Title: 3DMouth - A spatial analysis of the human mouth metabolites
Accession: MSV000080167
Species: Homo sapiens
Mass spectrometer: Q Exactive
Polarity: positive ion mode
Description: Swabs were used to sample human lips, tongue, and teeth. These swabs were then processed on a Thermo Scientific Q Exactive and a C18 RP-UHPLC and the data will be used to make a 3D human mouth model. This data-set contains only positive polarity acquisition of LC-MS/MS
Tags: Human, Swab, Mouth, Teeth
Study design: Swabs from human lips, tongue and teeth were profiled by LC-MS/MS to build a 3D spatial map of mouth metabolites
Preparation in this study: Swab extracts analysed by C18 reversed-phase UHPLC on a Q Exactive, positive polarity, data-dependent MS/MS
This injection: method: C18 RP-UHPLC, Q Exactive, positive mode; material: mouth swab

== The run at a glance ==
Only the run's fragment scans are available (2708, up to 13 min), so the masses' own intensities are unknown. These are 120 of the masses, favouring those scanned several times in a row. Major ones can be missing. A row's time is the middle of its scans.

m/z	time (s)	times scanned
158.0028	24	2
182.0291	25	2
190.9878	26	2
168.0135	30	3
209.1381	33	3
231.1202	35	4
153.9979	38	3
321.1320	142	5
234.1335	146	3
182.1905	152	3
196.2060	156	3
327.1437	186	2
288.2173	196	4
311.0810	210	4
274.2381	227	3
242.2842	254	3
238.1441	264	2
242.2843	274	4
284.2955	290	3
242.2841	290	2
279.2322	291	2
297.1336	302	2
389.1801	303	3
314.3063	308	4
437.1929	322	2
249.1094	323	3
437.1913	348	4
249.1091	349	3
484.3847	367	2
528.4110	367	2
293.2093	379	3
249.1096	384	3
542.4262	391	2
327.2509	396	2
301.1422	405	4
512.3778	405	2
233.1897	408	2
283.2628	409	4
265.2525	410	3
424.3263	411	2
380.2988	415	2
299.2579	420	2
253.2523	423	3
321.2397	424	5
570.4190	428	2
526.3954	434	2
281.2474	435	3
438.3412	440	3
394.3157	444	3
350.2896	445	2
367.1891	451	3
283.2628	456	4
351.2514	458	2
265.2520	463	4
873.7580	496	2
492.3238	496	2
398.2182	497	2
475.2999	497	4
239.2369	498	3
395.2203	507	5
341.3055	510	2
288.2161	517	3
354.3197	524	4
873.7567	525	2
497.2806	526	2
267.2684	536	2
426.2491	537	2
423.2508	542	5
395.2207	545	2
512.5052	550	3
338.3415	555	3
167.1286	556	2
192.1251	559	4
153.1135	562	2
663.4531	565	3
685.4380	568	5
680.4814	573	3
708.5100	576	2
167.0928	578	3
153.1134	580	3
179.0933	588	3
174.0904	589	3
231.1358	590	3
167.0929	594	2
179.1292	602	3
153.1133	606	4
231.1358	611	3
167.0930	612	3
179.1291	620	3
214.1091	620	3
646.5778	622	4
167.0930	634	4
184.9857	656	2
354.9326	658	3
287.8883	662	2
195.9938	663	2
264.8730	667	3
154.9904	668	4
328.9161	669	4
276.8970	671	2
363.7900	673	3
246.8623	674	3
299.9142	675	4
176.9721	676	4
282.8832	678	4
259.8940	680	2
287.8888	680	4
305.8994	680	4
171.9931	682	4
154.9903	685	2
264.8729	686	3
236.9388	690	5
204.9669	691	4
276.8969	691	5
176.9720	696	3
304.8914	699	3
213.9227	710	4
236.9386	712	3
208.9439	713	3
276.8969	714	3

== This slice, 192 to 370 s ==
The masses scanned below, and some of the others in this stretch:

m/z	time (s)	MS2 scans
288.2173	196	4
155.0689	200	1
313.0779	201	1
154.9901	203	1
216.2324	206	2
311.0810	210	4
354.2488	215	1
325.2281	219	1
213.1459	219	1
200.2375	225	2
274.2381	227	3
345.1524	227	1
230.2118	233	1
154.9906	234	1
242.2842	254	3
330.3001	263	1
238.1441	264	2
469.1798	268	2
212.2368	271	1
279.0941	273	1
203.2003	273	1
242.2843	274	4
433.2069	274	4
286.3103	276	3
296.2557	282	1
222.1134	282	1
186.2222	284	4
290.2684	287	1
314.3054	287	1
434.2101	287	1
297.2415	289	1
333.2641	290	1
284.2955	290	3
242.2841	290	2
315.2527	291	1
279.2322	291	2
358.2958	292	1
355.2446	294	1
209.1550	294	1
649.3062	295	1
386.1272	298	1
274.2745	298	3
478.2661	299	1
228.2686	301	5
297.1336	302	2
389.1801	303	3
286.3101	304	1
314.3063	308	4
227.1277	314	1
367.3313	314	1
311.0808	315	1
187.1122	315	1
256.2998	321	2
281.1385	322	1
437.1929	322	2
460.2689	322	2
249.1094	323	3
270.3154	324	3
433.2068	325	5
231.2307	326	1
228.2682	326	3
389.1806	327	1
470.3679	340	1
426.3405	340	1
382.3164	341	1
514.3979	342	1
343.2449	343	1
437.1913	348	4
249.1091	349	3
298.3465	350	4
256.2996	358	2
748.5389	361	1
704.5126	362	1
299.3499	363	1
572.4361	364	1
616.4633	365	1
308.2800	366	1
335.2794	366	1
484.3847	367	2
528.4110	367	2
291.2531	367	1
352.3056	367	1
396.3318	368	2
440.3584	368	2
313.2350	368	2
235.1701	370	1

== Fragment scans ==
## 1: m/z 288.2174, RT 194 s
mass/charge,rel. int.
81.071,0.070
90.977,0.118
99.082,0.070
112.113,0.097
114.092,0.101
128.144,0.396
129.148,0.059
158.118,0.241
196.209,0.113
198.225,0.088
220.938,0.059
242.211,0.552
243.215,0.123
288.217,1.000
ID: The ion is C15H30NO4+. Likely class: Carboxylic acids and derivatives.
Assigned peaks: 81.071: C6H9+; 99.082: C6H11O+; 112.113: C7H14N+; 114.092: C6H12NO+; 128.144: C8H18N+; 158.118: C8H16NO2+; 196.209: C13H26N+ (loss of C2H4O4); 198.225: C13H28N+ (loss of C2H2O4); 242.211: C14H28NO2+ (loss of CH2O2); 288.217: C15H30NO4+ precursor

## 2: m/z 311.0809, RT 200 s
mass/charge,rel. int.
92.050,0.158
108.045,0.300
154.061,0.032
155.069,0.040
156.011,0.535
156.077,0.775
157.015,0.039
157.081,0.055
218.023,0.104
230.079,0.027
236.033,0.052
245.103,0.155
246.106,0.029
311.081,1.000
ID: [M+H]+ of Sulfadimethoxine (C12H14N4O4S); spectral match. COc1cc(NS(=O)(=O)c2ccc(N)cc2)nc(OC)n1 The isomer Sulfadoxine (COc1ncnc(NS(=O)(=O)c2ccc(N)cc2)c1OC) fits about as well. Belongs to Benzenoids / Benzene and substituted derivatives.
Assigned peaks: 92.050: C6H6N+; 108.045: C6H6NO+; 154.061: C6H8N3O2+; 156.011: C6H6NO2S+; 156.077: C6H10N3O2+; 245.103: C12H13N4O2+ (loss of H2O2S); 311.081: C12H15N4O4S+ precursor

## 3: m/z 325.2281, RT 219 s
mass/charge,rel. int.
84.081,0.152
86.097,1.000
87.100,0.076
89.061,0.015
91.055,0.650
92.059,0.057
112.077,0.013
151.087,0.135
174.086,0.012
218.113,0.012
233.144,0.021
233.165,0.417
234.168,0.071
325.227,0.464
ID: Putatively Denatonium (C21H29N2O, [M]+): CC[N+](CC)(CC(=O)Nc1c(C)cccc1C)Cc1ccccc1 A positional isomer or stereoisomer could give the same spectrum. Compound class: Organic acids and derivatives > Carboxylic acids and derivatives.
Assigned peaks: 84.081: C5H10N+; 86.097: C5H12N+; 91.055: C7H7+ benzyl/tropylium; 112.077: C6H10NO+; 233.165: C14H21N2O+ (loss of C7H8); 325.227: C21H29N2O+ precursor

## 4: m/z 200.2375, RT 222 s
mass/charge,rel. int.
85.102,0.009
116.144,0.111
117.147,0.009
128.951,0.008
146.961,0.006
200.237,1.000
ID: The ion is C13H30N+. Likely class: Organonitrogen compounds.
Assigned peaks: 85.102: C6H13+; 116.144: C7H18N+ (loss of C6H12); 200.237: C13H30N+ precursor

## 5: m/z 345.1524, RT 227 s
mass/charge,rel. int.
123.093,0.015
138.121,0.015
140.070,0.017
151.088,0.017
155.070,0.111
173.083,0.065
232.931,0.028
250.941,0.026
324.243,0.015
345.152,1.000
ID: The ion is C14H26NaO8+. Likely class: Fatty Acyls. This ion alone may not settle the call.
Assigned peaks: 173.083: C8H13O4+; 345.152: C14H26NaO8+ precursor

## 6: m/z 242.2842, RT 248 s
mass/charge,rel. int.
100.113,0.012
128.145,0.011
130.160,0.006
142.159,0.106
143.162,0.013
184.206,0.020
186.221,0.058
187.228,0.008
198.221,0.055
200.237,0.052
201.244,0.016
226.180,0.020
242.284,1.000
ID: The ion is C16H36N+. Likely class: Organonitrogen compounds.
Assigned peaks: 100.113: C6H14N+; 128.145: C8H18N+; 130.160: C8H20N+; 142.159: C9H20N+; 184.206: C12H26N+ (loss of C4H10); 186.221: C12H28N+ (loss of C4H8); 198.221: C13H28N+ (loss of C3H8); 200.237: C13H30N+ (loss of C3H6); 242.284: C16H36N+ precursor

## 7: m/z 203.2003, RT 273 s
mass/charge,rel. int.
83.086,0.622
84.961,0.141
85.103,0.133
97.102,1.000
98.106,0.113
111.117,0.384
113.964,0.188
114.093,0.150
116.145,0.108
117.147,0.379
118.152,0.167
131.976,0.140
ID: Likely formula C12H26O2 ([M+H]+, ion C12H27O2+). Likely class: Fatty Acyls.
Candidates for C12H26O2 [M+H]+, with the chance of each: 1,12-Dodecanediol, OCCCCCCCCCCCCO 9%; 10-methylundecane-1,2-diol, CC(C)CCCCCCCC(O)CO 3%; not listed 88%
Assigned peaks: 83.086: C6H11+; 85.103: C6H13+; 97.102: C7H13+; 111.117: C8H15+

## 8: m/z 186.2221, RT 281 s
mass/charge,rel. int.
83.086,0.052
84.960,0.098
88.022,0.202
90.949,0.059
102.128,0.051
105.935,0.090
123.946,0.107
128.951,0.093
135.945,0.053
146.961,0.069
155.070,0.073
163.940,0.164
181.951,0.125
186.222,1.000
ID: Best ion formula, uncertain: C12H28N+. Possibly formed in the source.

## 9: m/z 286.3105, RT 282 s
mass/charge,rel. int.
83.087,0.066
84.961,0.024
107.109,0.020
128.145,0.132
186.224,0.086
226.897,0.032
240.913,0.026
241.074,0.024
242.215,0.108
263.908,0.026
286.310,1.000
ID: Best ion formula, uncertain: C18H40NO+. A better scan would help confirm this.
Assigned peaks: 83.087: C6H11+; 128.145: C8H18N+; 186.224: C12H28N+; 286.310: C18H40NO+ precursor

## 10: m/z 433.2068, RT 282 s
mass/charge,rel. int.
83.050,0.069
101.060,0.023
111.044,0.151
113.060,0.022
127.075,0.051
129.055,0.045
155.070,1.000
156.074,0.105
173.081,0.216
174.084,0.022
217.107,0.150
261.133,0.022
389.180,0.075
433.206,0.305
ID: [M+H]+ of C20H32O10; best candidate, uncertain: 1,4,7,14,17,20-hexaoxacyclohexacosane-8,13,21,26-tetrone, O=C1CCCCC(=O)OCCOCCOC(=O)CCCCC(=O)OCCOCCO1. Likely class: Carboxylic acids and derivatives.
Candidates for C20H32O10 [M+H]+, with the chance of each: 1,4,7,14,17,20-hexaoxacyclohexacosane-8,13,21,26-tetrone, O=C1CCCCC(=O)OCCOCCOC(=O)CCCCC(=O)OCCOCCO1 67%; not listed 33%
Assigned peaks: 83.050: C5H7O+; 111.044: C6H7O2+; 127.075: C7H11O2+; 129.055: C6H9O3+; 155.070: C8H11O3+; 173.081: C8H13O4+; 217.107: C10H17O5+; 389.180: C18H29O9+ (loss of C2H4O); 433.206: C20H33O10+ precursor

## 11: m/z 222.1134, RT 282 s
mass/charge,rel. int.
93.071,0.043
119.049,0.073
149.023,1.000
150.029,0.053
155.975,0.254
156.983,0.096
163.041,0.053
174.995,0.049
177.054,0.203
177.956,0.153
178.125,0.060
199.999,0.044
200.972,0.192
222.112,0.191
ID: The ion is C12H16NO3+.
Assigned peaks: 93.071: C7H9+; 119.049: C8H7O+; 149.023: C8H5O3+ (loss of C4H11N); 163.041: C9H7O3+ (loss of C3H9N); 177.054: C10H9O3+ (loss of C2H7N); 178.125: C11H16NO+ (loss of CO2); 222.112: C12H16NO3+ precursor

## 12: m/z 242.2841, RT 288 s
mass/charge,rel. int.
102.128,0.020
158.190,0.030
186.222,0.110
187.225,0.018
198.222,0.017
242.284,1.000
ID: The ion is C16H36N+. Likely class: Organonitrogen compounds.
Assigned peaks: 102.128: C6H16N+; 158.190: C10H24N+ (loss of C6H12); 186.222: C12H28N+ (loss of C4H8); 198.222: C13H28N+ (loss of C3H8); 242.284: C16H36N+ precursor

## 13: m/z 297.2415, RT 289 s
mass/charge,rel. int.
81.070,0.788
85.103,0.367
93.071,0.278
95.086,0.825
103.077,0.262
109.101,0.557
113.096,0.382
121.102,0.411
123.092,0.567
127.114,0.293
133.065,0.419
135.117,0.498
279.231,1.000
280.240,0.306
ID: The ion is C18H33O3+.
Assigned peaks: 81.070: C6H9+; 85.103: C6H13+; 93.071: C7H9+; 95.086: C7H11+; 103.077: C5H11O2+; 109.101: C8H13+; 113.096: C7H13O+; 121.102: C9H13+; 127.114: C8H15O+; 133.065: C9H9O+; 135.117: C10H15+; 279.231: C18H31O2+ (loss of H2O)

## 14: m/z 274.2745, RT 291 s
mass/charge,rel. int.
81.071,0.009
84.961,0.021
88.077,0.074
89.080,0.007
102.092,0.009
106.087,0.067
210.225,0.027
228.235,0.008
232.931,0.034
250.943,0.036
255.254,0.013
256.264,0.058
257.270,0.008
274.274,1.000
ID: The ion is C16H36NO2+.
Assigned peaks: 81.071: C6H9+; 228.235: C14H30NO+ (loss of C2H6O); 256.264: C16H34NO+ (loss of H2O); 274.274: C16H36NO2+ precursor

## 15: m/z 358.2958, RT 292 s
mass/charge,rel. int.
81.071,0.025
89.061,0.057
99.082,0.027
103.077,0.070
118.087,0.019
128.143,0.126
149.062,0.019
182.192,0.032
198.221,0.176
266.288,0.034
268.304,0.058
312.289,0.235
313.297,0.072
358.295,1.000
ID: The ion is C20H40NO4+. Likely class: Carboxylic acids and derivatives.
Assigned peaks: 81.071: C6H9+; 99.082: C6H11O+; 103.077: C5H11O2+; 118.087: C5H12NO2+; 128.143: C8H18N+; 149.062: C9H9O2+; 182.192: C12H24N+; 198.221: C13H28N+; 266.288: C18H36N+ (loss of C2H4O4); 268.304: C18H38N+ (loss of C2H2O4); 312.289: C19H38NO2+ (loss of CH2O2); 358.295: C20H40NO4+ precursor

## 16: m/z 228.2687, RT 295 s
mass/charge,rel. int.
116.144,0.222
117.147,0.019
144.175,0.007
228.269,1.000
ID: The ion is C15H34N+. Likely class: Organonitrogen compounds.
Assigned peaks: 116.144: C7H18N+; 228.269: C15H34N+ precursor

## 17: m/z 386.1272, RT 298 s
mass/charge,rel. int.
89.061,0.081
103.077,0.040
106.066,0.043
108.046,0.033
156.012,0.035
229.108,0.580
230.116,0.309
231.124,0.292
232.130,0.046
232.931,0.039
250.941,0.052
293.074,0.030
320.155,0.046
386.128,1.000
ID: Likely formula C18H19N5O3S ([M+H]+, ion C18H20N5O3S+). Likely class: Benzene and substituted derivatives.
Candidates for C18H19N5O3S [M+H]+, with the chance of each: Nc1ccc(S(=O)(=O)Nc2nc3ccccc3nc2N2CCOCC2)cc1 11%; not listed 89%
Assigned peaks: 103.077: C5H11O2+; 106.066: C7H8N+; 108.046: C6H6NO+; 156.012: C6H6NO2S+; 320.155: C18H18N5O+ (loss of H2O2S); 386.128: C18H20N5O3S+ precursor

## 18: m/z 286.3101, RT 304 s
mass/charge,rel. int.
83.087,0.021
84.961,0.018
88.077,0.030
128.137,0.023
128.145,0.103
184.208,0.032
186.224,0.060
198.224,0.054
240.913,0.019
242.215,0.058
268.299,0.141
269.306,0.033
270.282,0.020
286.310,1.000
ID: Level 4: C18H39NO | [M+H]+.
Assigned peaks: 83.087: C6H11+; 88.077: C4H10NO+; 128.145: C8H18N+; 184.208: C12H26N+; 186.224: C12H28N+; 198.224: C13H28N+ (loss of C5H12O); 268.299: C18H38N+ (loss of H2O); 270.282: C17H36NO+ (loss of CH4); 286.310: C18H40NO+ precursor

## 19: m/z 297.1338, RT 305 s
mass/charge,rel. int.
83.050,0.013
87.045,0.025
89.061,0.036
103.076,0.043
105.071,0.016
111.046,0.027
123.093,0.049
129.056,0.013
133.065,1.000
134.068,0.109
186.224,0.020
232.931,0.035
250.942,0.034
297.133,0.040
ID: Likely formula C15H20O6 ([M+H]+, ion C15H21O6+).
Assigned peaks: 103.076: C5H11O2+; 133.065: C9H9O+; 297.133: C15H21O6+ precursor

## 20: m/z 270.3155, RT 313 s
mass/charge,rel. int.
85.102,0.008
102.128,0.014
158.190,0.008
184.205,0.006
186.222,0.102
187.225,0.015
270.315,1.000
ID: The ion is C18H40N+. Likely class: Organonitrogen compounds.
Assigned peaks: 85.102: C6H13+; 102.128: C6H16N+; 158.190: C10H24N+; 184.205: C12H26N+ (loss of C6H14); 186.222: C12H28N+ (loss of C6H12); 270.315: C18H40N+ precursor

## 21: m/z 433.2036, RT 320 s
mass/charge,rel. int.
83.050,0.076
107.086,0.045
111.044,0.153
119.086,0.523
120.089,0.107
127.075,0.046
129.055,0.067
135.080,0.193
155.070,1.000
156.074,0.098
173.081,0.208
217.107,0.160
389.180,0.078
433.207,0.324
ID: Likely formula C20H32O10 ([M+H]+, ion C20H33O10+). Likely class: Carboxylic acids and derivatives.
Candidates for C20H32O10 [M+H]+, with the chance of each: 1,4,7,14,17,20-hexaoxacyclohexacosane-8,13,21,26-tetrone, O=C1CCCCC(=O)OCCOCCOC(=O)CCCCC(=O)OCCOCCO1 43%; not listed 57%
Assigned peaks: 83.050: C5H7O+; 107.086: C8H11+; 111.044: C6H7O2+; 119.086: C9H11+; 127.075: C7H11O2+; 129.055: C6H9O3+; 135.080: C9H11O+; 155.070: C8H11O3+; 173.081: C8H13O4+; 217.107: C10H17O5+; 389.180: C18H29O9+ (loss of C2H4O); 433.207: C20H33O10+ precursor

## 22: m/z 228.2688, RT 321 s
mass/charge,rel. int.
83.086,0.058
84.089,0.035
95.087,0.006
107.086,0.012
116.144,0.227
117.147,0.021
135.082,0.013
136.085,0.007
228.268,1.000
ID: The ion is C15H34N+. Likely class: Organonitrogen compounds.
Assigned peaks: 83.086: C6H11+; 116.144: C7H18N+; 228.268: C15H34N+ precursor

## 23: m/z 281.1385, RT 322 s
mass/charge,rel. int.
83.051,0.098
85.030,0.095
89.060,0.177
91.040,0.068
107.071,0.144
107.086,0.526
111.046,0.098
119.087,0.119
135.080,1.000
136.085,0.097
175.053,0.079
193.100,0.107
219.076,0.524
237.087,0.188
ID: The ion is C15H21O5+.
Candidates for C15H22O6 [M+H-H2O]+, with the chance of each: Cc1ccc(C2OC(CO)C(O)C(C(O)CO)O2)cc1C 9%; Cc1ccc(C2OCC(O)C(C(O)C(O)CO)O2)c(C)c1 5%; not listed 86%
Assigned peaks: 83.051: C5H7O+; 85.030: C4H5O2+; 89.060: C4H9O2+; 91.040: C3H7O3+; 107.071: C4H11O3+; 107.086: C8H11+; 111.046: C6H7O2+; 119.087: C9H11+; 135.080: C9H11O+

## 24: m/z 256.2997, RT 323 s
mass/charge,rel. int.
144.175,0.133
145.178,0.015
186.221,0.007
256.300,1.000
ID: The ion is C17H38N+. Likely class: Organonitrogen compounds.
Assigned peaks: 144.175: C9H22N+; 186.221: C12H28N+ (loss of C5H10); 256.300: C17H38N+ precursor

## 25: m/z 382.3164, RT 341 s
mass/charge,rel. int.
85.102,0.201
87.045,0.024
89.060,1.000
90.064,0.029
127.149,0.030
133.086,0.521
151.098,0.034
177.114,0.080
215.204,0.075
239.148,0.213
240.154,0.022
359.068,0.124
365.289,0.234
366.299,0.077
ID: Likely formula C19H40O6 ([M+NH4]+, ion C19H44NO6+). Likely class: Organooxygen compounds.
Assigned peaks: 85.102: C6H13+; 89.060: C4H9O2+; 133.086: C6H13O3+; 177.114: C8H17O4+; 239.148: C10H23O6+; 365.289: C19H41O6+ (loss of NH3)

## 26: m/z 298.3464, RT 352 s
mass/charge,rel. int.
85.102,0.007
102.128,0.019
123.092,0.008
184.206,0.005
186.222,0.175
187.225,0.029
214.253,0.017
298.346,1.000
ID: The ion is C20H44N+. Likely class: Organonitrogen compounds.
Assigned peaks: 85.102: C6H13+; 102.128: C6H16N+; 186.222: C12H28N+; 214.253: C14H32N+ (loss of C6H12); 298.346: C20H44N+ precursor

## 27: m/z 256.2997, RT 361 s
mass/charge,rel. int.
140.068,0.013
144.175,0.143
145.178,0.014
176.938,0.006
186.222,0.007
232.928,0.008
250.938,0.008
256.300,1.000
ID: The ion is C17H38N+. Likely class: Organonitrogen compounds.
Assigned peaks: 144.175: C9H22N+; 186.222: C12H28N+ (loss of C5H10); 256.300: C17H38N+ precursor

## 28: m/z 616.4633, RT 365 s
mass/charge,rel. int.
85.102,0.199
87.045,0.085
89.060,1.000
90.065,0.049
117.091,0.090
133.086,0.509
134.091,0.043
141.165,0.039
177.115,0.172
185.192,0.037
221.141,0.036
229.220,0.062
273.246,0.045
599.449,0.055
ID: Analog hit: Polidocanol | CCCCCCCCCCCCOCCOCCOCCOCCOCCOCCOCCOCCOCCO | [M+NH4]+ | delta +15.9949 | +O. Ion C30H66NO11+, neutral C30H62O11. Treat the relationship as a lead only.
Assigned peaks: 85.102: C6H13+; 87.045: C4H7O2+; 89.060: C4H9O2+; 117.091: C6H13O2+; 133.086: C6H13O3+; 177.115: C8H17O4+; 185.192: C12H25O+; 221.141: C10H21O5+

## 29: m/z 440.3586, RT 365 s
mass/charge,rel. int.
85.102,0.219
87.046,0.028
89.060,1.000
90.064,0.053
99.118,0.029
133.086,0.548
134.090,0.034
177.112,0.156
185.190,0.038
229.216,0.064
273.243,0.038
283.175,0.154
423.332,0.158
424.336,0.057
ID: Likely formula C22H46O7 ([M+NH4]+, ion C22H50NO7+). Likely class: Organooxygen compounds.
Candidates for C22H46O7 [M+NH4]+, with the chance of each: CCCCCCCCCCOCCOCCOCCOCCOCCOCCO 45%; CC(C)CCCCCCCOCCOCCOCCOCCOCCOCCO 6%; not listed 49%
Assigned peaks: 85.102: C6H13+; 89.060: C4H9O2+; 133.086: C6H13O3+; 177.112: C8H17O4+; 229.216: C14H29O2+; 283.175: C12H27O7+; 423.332: C22H47O7+ (loss of NH3)

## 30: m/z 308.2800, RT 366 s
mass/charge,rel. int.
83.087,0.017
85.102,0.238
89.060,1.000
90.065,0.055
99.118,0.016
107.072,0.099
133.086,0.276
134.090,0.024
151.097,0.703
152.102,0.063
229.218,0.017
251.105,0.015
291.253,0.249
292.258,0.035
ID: Tentatively 2-[2-(2-decoxyethoxy)ethoxy]ethanol, CCCCCCCCCCOCCOCCOCCO or a related isomer (C16H34O4, [M+NH4]+). Likely class: Organooxygen compounds.
Assigned peaks: 85.102: C6H13+; 107.072: C4H11O3+; 151.097: C6H15O4+; 291.253: C16H35O4+ (loss of NH3)

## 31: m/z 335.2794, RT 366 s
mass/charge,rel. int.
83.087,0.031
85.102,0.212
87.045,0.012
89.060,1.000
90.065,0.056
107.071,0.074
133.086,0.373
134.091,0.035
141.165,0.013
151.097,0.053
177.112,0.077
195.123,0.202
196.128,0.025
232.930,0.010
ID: The ion is C18H39O5+. Likely class: Organooxygen compounds.
Assigned peaks: 85.102: C6H13+; 107.071: C4H11O3+; 151.097: C6H15O4+; 195.123: C8H19O5+

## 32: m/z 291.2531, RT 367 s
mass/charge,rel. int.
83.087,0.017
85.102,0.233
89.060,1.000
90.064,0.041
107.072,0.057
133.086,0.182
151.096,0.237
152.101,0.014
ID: Elutes with scan 30, and the two masses fit one molecule, C16H34O4, as [M+NH4]+ there and [M+H]+ here. That would make the ion C16H35O4+.
Assigned peaks: 85.102: C6H13+; 107.072: C4H11O3+; 151.096: C6H15O4+

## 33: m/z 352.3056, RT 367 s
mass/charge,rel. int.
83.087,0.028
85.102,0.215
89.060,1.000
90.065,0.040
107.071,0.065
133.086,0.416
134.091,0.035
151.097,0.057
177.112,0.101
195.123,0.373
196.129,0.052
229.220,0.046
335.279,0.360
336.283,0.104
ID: Likely formula C18H38O5 ([M+NH4]+, ion C18H42NO5+). Likely class: Organooxygen compounds.
Candidates for C18H38O5 [M+NH4]+, with the chance of each: 2-[2-[2-(2-decoxyethoxy)ethoxy]ethoxy]ethanol, CCCCCCCCCCOCCOCCOCCOCCO 37%; 2-[2-[2-[2-(8-methylnonoxy)ethoxy]ethoxy]ethoxy]ethanol, CC(C)CCCCCCCOCCOCCOCCOCCO 5%; not listed 58%
Assigned peaks: 85.102: C6H13+; 107.071: C4H11O3+; 151.097: C6H15O4+; 195.123: C8H19O5+; 335.279: C18H39O5+ (loss of NH3)

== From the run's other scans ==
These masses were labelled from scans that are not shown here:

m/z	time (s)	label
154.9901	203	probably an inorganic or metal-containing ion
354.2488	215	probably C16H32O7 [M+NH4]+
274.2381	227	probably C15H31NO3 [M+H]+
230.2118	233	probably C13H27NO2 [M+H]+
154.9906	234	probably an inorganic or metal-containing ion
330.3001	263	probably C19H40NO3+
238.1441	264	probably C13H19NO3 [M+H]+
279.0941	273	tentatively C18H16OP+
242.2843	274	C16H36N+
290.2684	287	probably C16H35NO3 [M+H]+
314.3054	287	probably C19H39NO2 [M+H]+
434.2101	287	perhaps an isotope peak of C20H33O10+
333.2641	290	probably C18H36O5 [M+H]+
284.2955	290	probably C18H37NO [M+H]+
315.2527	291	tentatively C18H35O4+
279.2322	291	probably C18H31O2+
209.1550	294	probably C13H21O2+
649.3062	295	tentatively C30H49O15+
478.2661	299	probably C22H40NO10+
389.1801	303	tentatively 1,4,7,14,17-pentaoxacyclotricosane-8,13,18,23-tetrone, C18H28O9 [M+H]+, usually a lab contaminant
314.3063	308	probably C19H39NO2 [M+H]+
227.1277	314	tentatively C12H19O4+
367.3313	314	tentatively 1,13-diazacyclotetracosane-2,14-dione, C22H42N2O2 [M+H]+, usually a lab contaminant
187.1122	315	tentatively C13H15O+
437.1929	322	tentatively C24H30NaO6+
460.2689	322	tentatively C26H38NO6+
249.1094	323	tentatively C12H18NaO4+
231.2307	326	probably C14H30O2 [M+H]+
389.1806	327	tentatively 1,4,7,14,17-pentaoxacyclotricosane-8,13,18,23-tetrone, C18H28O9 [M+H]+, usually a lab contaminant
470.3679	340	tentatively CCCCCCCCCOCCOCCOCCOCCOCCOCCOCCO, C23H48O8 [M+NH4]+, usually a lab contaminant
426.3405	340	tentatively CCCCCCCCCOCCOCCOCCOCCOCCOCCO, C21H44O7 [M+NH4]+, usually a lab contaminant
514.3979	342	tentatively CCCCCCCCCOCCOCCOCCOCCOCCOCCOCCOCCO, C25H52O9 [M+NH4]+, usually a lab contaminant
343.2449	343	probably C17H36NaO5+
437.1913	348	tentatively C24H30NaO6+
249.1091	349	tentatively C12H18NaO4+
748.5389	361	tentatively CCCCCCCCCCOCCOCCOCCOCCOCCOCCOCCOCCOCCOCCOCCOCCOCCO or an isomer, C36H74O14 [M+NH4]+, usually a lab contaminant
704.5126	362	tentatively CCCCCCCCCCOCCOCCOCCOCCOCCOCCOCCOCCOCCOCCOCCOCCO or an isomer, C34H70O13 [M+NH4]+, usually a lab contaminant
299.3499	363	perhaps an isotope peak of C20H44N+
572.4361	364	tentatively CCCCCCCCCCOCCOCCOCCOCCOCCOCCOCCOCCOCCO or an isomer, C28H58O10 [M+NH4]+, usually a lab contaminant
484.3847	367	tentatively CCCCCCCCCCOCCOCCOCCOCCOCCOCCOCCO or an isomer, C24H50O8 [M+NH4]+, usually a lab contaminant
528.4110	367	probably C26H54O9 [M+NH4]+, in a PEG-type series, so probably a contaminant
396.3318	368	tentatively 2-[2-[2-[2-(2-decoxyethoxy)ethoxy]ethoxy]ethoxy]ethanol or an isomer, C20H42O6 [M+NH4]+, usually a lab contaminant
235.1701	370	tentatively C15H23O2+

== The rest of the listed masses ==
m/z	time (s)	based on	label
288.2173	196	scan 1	C15H30NO4+
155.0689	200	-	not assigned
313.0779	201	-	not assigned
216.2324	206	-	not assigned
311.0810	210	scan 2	putatively Sulfadimethoxine or an isomer, C12H14N4O4S [M+H]+, often an added standard
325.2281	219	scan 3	putatively Denatonium, C21H29N2O [M]+, usually a lab contaminant
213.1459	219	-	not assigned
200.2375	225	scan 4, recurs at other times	C13H30N+ (perhaps background, or a peak's tail)
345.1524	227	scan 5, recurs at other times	probably C14H26NaO8+ (perhaps background, or a peak's tail)
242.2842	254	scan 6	C16H36N+
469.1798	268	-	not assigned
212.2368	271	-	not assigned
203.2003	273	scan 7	probably C12H26O2 [M+H]+
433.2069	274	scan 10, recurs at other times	tentatively 1,4,7,14,17,20-hexaoxacyclohexacosane-8,13,21,26-tetrone, C20H32O10 [M+H]+, usually a lab contaminant (perhaps background, or a peak's tail)
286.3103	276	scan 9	tentatively C18H40NO+
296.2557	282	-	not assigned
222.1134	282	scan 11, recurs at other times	C12H16NO3+ (perhaps background, or a peak's tail)
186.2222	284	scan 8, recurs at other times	tentatively C12H28N+ (perhaps background, or a peak's tail)
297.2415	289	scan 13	C18H33O3+
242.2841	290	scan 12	C16H36N+
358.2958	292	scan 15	C20H40NO4+
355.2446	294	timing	probably [M+Na]+ of the molecule that gives 333.2641 (C18H36O5)
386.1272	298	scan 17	probably C18H19N5O3S [M+H]+
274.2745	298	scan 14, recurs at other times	C16H36NO2+ (perhaps background, or a peak's tail)
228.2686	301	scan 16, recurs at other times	C15H34N+ (perhaps background, or a peak's tail)
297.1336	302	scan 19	probably C15H20O6 [M+H]+
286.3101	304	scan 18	probably C18H39NO [M+H]+
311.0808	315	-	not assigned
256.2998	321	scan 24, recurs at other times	C17H38N+ (perhaps background, or a peak's tail)
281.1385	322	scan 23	C15H21O5+
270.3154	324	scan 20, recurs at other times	C18H40N+ (perhaps background, or a peak's tail)
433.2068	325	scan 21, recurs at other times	probably C20H32O10 [M+H]+ (perhaps background, or a peak's tail)
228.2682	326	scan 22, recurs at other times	C15H34N+ (perhaps background, or a peak's tail)
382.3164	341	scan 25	probably C19H40O6 [M+NH4]+
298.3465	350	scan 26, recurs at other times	C20H44N+ (perhaps background, or a peak's tail)
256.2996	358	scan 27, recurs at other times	C17H38N+ (perhaps background, or a peak's tail)
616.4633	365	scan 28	probably C30H62O11 [M+NH4]+, in a PEG-type series, so probably a contaminant
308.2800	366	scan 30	tentatively 2-[2-(2-decoxyethoxy)ethoxy]ethanol or an isomer, C16H34O4 [M+NH4]+, usually a lab contaminant
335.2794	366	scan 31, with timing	probably [M+H]+ of the molecule that gives 352.3056 (C18H38O5), in a PEG-type series, so probably a contaminant
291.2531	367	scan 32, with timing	probably [M+H]+ of the molecule that gives 308.2800 (tentatively 2-[2-(2-decoxyethoxy)ethoxy]ethanol or an isomer), usually a lab contaminant
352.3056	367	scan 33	probably C18H38O5 [M+NH4]+, in a PEG-type series, so probably a contaminant
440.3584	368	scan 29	probably C22H46O7 [M+NH4]+, in a PEG-type series, so probably a contaminant
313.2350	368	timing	probably [M+Na]+ of the molecule that gives 308.2800 (tentatively 2-[2-(2-decoxyethoxy)ethoxy]ethanol or an isomer), usually a lab contaminant

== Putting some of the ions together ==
- At 290 s, 2 masses probably come from one molecule, C18H36O5: 333.2641 [M+H]+ and 355.2446 [M+Na]+.
- At 366 s, 3 masses probably come from one molecule, tentatively 2-[2-(2-decoxyethoxy)ethoxy]ethanol or an isomer (C16H34O4), usually a lab contaminant: 308.2800 [M+NH4]+, 291.2531 [M+H]+ and 313.2350 [M+Na]+.
- At 367 s, 2 masses probably come from one molecule, C18H38O5, in a PEG-type series, so probably a contaminant: 352.3056 [M+NH4]+ and 335.2794 [M+H]+.